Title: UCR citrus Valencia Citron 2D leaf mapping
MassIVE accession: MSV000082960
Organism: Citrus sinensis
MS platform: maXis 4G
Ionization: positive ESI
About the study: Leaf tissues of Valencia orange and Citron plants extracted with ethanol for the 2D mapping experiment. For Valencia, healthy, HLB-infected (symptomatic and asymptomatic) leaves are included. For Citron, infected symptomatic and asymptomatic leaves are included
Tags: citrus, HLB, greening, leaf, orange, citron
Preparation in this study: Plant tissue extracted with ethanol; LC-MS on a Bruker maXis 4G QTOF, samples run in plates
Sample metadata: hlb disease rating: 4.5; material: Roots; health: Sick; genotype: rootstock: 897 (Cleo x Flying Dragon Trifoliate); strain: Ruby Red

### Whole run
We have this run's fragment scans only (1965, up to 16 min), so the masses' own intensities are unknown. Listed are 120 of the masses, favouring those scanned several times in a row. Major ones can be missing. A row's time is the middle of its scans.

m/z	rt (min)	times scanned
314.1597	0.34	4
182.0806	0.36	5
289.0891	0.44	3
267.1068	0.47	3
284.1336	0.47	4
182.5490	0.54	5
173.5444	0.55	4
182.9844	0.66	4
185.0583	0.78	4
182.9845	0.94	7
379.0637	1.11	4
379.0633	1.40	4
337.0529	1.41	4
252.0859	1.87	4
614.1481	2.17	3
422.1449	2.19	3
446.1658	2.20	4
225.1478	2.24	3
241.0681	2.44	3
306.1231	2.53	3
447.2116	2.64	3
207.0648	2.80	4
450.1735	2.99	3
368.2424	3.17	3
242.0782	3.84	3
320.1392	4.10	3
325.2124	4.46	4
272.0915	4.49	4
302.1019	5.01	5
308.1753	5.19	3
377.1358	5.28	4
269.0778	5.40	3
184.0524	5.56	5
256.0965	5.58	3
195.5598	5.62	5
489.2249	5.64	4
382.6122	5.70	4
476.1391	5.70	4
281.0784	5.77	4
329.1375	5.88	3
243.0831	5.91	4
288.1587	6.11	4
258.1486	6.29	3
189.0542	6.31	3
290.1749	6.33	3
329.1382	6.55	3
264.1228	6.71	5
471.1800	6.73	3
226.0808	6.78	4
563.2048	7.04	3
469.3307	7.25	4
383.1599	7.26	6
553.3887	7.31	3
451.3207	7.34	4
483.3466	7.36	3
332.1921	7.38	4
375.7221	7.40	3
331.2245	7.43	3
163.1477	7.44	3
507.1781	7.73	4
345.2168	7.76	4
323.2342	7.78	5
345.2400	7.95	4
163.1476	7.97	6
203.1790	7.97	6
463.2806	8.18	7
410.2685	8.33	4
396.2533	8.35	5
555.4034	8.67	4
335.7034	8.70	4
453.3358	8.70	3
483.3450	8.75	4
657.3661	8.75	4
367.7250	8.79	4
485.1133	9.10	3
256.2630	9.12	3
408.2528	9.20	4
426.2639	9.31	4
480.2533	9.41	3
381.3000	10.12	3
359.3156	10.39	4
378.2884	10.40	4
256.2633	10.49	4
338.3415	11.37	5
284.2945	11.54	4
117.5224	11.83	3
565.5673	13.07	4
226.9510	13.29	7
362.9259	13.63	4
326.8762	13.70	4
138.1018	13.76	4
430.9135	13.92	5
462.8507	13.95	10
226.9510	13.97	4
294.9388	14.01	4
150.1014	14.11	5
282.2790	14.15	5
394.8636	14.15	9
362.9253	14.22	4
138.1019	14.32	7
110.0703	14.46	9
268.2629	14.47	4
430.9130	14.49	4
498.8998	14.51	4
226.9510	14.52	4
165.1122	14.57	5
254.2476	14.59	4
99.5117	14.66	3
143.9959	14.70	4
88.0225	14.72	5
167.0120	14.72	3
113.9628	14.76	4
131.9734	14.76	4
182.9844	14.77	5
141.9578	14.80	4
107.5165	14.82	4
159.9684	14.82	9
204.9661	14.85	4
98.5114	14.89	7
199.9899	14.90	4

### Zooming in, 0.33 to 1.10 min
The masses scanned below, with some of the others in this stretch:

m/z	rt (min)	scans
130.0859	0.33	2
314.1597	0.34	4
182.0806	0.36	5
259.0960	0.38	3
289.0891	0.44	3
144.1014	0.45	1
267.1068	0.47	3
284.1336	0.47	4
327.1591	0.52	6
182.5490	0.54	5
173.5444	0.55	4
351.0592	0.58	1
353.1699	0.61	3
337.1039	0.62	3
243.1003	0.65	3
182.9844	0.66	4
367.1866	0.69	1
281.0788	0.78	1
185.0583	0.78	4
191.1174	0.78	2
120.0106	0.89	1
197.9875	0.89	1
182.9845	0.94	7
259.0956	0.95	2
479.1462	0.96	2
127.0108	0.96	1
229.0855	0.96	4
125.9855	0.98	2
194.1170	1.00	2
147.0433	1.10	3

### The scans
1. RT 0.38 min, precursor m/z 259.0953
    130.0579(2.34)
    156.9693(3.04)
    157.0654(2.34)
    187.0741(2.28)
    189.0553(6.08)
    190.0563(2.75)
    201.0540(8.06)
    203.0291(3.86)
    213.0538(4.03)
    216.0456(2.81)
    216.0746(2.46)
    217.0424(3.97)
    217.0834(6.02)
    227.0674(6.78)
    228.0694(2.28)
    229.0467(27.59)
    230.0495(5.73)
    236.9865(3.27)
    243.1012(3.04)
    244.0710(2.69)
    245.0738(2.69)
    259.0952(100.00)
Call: Best ion formula, uncertain: C15H15O4+.

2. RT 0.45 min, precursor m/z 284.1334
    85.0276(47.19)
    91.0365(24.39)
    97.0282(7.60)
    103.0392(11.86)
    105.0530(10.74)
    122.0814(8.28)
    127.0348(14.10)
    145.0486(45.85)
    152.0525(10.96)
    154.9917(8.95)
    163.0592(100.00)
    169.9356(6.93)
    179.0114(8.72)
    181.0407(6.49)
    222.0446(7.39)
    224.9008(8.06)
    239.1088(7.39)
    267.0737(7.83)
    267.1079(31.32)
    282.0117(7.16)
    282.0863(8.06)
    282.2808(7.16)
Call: Best ion formula, uncertain: C10H22NO8+. (p = 0.58).
Assigned peaks:
267.1079: C10H19O8+
163.0592: C6H11O5+
145.0486: C6H9O4+
105.0530: C4H9O3+
103.0392: C4H7O3+
97.0282: C5H5O2+
85.0276: C4H5O2+

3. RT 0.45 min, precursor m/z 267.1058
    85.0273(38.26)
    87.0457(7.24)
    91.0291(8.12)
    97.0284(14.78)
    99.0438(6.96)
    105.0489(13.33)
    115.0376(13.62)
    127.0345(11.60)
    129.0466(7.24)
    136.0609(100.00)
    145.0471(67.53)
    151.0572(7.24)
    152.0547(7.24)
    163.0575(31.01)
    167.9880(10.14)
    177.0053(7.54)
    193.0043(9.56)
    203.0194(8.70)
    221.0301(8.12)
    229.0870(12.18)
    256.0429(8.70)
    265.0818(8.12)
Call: Composition C10H19O8+; not identified further. This scan alone may not settle the call. Some main peaks are unassigned, so the spectrum may be mixed.

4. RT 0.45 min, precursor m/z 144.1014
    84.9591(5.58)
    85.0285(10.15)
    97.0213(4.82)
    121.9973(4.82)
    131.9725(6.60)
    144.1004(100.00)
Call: Best ion formula, uncertain: C7H14NO2+.

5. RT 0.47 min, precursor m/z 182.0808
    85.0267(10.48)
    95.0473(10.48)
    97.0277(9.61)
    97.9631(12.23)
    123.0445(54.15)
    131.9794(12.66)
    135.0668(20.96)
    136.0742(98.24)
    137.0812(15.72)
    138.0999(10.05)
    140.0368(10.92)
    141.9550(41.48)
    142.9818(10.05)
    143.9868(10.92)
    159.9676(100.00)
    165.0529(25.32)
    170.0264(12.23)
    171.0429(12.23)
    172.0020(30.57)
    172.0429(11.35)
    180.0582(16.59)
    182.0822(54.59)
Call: Likely formula C9H11NO3 ([M+H]+, ion C9H12NO3+). Some main peaks are unassigned, so the spectrum may be mixed.

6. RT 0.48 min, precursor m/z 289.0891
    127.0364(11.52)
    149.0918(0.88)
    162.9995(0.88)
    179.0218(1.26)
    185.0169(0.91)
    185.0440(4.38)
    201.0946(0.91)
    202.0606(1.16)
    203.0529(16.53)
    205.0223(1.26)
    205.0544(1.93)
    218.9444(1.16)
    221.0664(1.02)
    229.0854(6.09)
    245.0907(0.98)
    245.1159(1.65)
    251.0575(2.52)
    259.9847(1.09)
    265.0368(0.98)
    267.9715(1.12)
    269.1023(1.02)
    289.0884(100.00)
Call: Best ion formula, uncertain: C10H18NaO8+. (p = 0.58).
Assigned peaks:
289.0884: precursor
221.0664: C8H13O7+
203.0529: C6H12NaO6+
185.0440: C8H9O5+
127.0364: C4H8NaO3+

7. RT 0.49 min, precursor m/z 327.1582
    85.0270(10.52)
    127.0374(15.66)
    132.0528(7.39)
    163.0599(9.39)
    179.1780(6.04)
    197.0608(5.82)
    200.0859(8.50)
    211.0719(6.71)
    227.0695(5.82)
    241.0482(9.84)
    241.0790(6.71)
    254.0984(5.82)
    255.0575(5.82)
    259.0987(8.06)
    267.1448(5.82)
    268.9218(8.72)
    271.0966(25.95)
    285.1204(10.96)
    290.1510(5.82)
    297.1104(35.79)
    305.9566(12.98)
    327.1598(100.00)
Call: Likely formula C20H22O4 ([M+H]+, ion C20H23O4+).

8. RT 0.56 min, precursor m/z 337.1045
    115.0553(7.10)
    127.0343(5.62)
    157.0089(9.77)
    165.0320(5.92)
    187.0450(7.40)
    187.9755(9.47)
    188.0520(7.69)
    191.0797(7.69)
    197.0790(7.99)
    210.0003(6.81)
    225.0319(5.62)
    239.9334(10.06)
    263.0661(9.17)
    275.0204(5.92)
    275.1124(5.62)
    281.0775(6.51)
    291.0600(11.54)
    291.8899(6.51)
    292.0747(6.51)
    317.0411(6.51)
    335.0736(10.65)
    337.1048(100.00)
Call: Best ion formula, uncertain: C16H21N2O2S2+. This scan alone may not settle the call.

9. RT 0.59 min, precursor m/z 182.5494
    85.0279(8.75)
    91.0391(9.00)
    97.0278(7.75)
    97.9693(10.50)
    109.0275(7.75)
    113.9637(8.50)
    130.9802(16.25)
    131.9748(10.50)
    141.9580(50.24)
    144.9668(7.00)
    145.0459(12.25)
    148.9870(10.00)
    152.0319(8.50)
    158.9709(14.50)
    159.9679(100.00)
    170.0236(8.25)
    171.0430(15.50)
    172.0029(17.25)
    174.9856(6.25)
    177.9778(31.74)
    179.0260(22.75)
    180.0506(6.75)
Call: Reads as inorganic or metal-containing ion. (p = 0.80)

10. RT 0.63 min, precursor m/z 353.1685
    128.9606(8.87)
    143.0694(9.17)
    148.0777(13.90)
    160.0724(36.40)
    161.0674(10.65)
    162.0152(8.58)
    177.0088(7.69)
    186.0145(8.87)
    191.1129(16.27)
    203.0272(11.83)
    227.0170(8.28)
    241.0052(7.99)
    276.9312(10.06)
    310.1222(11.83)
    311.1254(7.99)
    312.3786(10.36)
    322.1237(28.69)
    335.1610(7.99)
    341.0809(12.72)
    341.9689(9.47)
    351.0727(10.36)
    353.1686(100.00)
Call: Best ion formula, uncertain: C17H25N2O6+. This scan alone may not settle the call.

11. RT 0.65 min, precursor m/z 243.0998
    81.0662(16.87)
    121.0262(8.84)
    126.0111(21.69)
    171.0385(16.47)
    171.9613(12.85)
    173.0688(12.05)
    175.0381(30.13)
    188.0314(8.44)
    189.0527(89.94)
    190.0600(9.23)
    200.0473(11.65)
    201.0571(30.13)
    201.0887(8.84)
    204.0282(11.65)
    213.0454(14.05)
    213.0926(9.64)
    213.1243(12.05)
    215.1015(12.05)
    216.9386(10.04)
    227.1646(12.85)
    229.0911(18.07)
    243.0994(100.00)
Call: Composition C15H15O3+; not identified further. This scan alone may not settle the call.

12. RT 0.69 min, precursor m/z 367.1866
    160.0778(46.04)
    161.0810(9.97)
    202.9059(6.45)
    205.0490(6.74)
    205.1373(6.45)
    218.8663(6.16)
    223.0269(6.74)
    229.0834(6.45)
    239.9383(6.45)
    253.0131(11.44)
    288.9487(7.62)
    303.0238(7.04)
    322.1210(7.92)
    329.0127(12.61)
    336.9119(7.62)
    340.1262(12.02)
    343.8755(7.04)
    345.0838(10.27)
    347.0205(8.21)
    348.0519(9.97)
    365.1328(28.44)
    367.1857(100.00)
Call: Composition C18H27N2O6+; not identified further. This scan alone may not settle the call. Some main peaks are unassigned, so the spectrum may be mixed.

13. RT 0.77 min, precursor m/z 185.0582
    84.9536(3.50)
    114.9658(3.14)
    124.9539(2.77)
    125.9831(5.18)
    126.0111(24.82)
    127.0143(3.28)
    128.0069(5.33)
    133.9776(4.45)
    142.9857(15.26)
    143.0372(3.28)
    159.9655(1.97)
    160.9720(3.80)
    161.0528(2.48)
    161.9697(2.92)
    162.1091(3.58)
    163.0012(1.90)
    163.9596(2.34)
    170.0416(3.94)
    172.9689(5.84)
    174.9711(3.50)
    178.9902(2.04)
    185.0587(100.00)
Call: Composition C7H10ClN4+; not identified further. This scan alone may not settle the call.

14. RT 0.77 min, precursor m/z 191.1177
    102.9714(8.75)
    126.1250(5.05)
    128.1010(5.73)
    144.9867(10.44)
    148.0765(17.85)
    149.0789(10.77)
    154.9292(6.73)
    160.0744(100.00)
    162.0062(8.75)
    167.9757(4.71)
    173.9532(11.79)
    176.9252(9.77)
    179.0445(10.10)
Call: Likely formula C11H14N2O ([M+H]+, ion C11H15N2O+). (p = 0.73).
Assigned peaks:
160.0744: C10H10NO+
148.0765: C9H10NO+
Possible structures for C11H14N2O [M+H]+ (probability):
alline, CN1CCC2(O)c3ccccc3NC12 38%
N-Methylserotonin, CNCCc1c[nH]c2ccc(O)cc12 5%
Norpsilocin, CNCCc1c[nH]c2cccc(O)c12 4%
other 53%

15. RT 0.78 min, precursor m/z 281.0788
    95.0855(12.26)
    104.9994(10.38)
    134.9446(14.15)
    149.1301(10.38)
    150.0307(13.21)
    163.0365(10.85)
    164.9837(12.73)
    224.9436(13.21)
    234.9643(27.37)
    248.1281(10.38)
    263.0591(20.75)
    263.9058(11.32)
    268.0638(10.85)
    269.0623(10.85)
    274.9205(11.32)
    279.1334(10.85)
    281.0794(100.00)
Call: Best ion formula, uncertain: C15H14NaO4+. Another ion of the same compound would help confirm this. Some main peaks are unassigned, so the spectrum may be mixed.

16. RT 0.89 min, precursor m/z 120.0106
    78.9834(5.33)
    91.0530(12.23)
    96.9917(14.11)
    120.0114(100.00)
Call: Best ion formula, uncertain: C3H6NO2S+. This scan alone may not settle the call.

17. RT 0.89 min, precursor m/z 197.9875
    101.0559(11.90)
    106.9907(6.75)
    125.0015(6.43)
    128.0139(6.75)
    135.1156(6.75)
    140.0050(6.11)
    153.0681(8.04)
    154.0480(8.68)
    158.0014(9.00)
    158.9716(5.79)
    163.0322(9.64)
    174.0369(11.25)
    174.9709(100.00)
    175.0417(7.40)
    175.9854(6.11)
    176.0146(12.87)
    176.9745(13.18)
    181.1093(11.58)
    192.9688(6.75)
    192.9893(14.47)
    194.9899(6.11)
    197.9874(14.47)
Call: Reads as inorganic or metal-containing ion. This scan alone may not settle the call. (p = 0.78)

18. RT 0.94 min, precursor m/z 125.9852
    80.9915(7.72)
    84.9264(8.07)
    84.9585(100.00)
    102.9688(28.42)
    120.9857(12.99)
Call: Likely calcium adduct ion: CaC3H4NO2+. This scan alone may not settle the call. (p = 0.87)

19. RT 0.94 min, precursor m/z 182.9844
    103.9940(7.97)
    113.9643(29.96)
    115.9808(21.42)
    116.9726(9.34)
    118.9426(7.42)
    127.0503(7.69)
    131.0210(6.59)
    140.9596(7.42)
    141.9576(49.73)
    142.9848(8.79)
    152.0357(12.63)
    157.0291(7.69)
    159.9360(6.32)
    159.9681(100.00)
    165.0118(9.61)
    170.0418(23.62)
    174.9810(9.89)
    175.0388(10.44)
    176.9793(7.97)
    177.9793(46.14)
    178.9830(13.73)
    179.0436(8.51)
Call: Reads as inorganic or metal-containing ion. This scan alone may not settle the call. (p = 0.78)

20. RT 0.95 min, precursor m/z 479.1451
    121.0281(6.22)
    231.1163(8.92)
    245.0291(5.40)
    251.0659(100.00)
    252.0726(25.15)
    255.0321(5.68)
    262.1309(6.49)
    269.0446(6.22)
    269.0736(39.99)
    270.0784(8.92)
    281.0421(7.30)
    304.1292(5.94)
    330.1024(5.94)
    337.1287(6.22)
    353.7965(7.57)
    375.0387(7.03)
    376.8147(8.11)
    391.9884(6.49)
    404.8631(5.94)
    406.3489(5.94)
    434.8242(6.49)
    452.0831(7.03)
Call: Composition C28H24NaO6+; not identified further. This scan alone may not settle the call. (p = 0.97).
Assigned peaks:
269.0446: C15H9O5+
251.0659: C14H12NaO3+
121.0281: C7H5O2+

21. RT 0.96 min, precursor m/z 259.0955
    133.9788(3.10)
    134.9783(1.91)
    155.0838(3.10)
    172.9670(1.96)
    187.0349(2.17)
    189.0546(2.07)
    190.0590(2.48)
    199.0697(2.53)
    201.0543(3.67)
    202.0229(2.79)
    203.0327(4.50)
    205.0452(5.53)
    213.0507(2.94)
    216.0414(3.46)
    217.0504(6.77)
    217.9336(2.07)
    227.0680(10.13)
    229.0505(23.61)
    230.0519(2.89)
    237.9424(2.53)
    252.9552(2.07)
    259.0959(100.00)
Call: Tentatively Xanthoxyletin, COc1c2c(cc3oc(=O)ccc13)OC(C)(C)C=C2 or a related isomer (C15H14O4, [M+H]+). (p = 0.55).
Assigned peaks:
259.0959: precursor
229.0505: C13H9O4+
227.0680: C14H11O3+
217.0504: C12H9O4+
203.0327: C11H7O4+
201.0543: C12H9O3+
189.0546: C11H9O3+
Possible structures for C15H14O4 [M+H]+ (probability):
Xanthoxyletin, COc1c2c(cc3oc(=O)ccc13)OC(C)(C)C=C2 25%
Alloxanthoxyletin, COc1cc2oc(=O)ccc2c2c1C=CC(C)(C)O2 9%
4-methoxy-8,8-dimethylpyrano[2,3-f]chromen-2-one, COc1cc(=O)oc2c3c(ccc12)OC(C)(C)C=C3 8%
5-Methoxyseselin, COc1cc2c(c3oc(=O)ccc13)C=CC(C)(C)O2 5%
other 53%

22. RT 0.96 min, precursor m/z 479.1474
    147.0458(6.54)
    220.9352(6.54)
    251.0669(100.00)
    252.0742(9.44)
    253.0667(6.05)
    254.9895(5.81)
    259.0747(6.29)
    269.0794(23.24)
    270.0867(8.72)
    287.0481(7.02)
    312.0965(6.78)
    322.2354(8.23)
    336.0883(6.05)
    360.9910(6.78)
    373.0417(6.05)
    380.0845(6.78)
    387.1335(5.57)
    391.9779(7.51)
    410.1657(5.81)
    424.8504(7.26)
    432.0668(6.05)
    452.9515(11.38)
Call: Composition C28H24NaO6+; not identified further. This scan alone may not settle the call. (p = 0.96).
Assigned peaks:
387.1335: C26H20NaO2+
251.0669: C14H12NaO3+

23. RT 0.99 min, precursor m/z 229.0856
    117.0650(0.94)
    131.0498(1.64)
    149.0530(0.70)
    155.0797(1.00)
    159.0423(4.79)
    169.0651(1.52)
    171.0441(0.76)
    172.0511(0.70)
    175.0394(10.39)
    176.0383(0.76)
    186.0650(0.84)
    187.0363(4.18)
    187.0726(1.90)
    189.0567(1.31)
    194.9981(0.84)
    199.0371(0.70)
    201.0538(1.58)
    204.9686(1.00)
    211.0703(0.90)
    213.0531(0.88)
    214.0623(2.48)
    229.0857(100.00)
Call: Likely formula C14H12O3 ([M+H]+, ion C14H13O3+). (p = 0.80). Class: Coumarins and derivatives. This scan alone may not settle the call.
Assigned peaks:
229.0857: precursor
213.0531: C13H9O3+
201.0538: C12H9O3+
199.0371: C12H7O3+
175.0394: C10H7O3+
171.0441: C11H7O2+
169.0651: C12H9O+
131.0498: C9H7O+
Possible structures for C14H12O3 [M+H]+ (probability):
Seselin, CC1(C)C=Cc2c(ccc3ccc(=O)oc23)O1 8%
angenomalin, C=C(C)C1Cc2c(ccc3ccc(=O)oc23)O1 7%
other 85%

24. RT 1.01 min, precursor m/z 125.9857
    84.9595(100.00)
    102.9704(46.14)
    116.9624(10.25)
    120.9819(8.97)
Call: Likely calcium adduct ion: CaC3H4NO2+. (p = 0.89)

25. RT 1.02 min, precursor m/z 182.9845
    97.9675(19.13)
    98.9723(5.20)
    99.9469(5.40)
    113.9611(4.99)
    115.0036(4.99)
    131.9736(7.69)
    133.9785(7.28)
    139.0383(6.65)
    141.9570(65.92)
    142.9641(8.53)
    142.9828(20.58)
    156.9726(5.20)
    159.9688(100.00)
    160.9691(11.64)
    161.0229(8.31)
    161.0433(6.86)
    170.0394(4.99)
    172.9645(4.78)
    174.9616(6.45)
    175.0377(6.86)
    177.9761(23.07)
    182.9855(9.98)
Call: Reads as inorganic or metal-containing ion. (p = 0.80)

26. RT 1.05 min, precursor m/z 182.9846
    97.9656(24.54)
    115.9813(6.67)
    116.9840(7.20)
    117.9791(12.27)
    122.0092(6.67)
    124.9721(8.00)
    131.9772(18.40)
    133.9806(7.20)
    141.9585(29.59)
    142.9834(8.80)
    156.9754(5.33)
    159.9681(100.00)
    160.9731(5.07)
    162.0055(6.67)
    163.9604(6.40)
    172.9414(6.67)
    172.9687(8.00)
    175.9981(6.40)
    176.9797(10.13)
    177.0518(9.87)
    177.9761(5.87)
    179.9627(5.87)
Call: Reads as inorganic or metal-containing ion. (p = 0.80)

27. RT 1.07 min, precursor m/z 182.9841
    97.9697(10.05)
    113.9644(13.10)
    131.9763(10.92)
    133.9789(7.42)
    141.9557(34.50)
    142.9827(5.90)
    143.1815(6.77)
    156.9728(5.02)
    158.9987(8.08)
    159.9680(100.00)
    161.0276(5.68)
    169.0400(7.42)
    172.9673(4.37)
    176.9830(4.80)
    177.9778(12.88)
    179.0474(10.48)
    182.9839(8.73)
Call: Reads as inorganic or metal-containing ion. (p = 0.80)

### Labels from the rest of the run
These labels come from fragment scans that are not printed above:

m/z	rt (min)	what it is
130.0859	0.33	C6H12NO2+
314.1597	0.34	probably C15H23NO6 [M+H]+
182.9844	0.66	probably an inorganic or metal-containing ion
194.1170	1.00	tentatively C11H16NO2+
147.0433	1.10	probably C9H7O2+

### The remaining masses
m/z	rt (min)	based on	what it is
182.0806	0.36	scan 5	probably C9H11NO3 [M+H]+ (the spectrum may be mixed)
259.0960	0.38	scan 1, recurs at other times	tentatively C15H15O4+ (perhaps background, or a peak's tail)
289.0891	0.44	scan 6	tentatively C10H18NaO8+
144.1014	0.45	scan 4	tentatively C7H14NO2+
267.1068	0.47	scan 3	probably C10H19O8+ (the spectrum may be mixed)
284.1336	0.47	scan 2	tentatively C10H22NO8+
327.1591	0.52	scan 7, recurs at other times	probably C20H22O4 [M+H]+ (perhaps background, or a peak's tail)
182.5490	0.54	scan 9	probably an inorganic or metal-containing ion
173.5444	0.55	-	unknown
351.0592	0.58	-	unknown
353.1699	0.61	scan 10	tentatively C17H25N2O6+
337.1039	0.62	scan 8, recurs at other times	tentatively C16H21N2O2S2+ (perhaps background, or a peak's tail)
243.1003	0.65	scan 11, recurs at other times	probably C15H15O3+ (perhaps background, or a peak's tail)
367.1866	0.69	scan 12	probably C18H27N2O6+ (the spectrum may be mixed)
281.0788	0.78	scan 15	tentatively C15H14NaO4+ (the spectrum may be mixed)
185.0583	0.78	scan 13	probably C7H10ClN4+
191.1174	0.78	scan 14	probably C11H14N2O [M+H]+
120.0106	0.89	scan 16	tentatively C3H6NO2S+
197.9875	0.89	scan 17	probably an inorganic or metal-containing ion
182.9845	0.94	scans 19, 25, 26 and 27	probably an inorganic or metal-containing ion
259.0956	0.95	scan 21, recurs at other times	tentatively Xanthoxyletin or an isomer, C15H14O4 [M+H]+ (perhaps background, or a peak's tail)
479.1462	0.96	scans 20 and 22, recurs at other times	probably C28H24NaO6+ (perhaps background, or a peak's tail)
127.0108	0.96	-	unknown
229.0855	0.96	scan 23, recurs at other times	probably C14H12O3 [M+H]+ (perhaps background, or a peak's tail)
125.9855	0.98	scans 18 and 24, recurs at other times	probably a calcium adduct ion (perhaps background, or a peak's tail)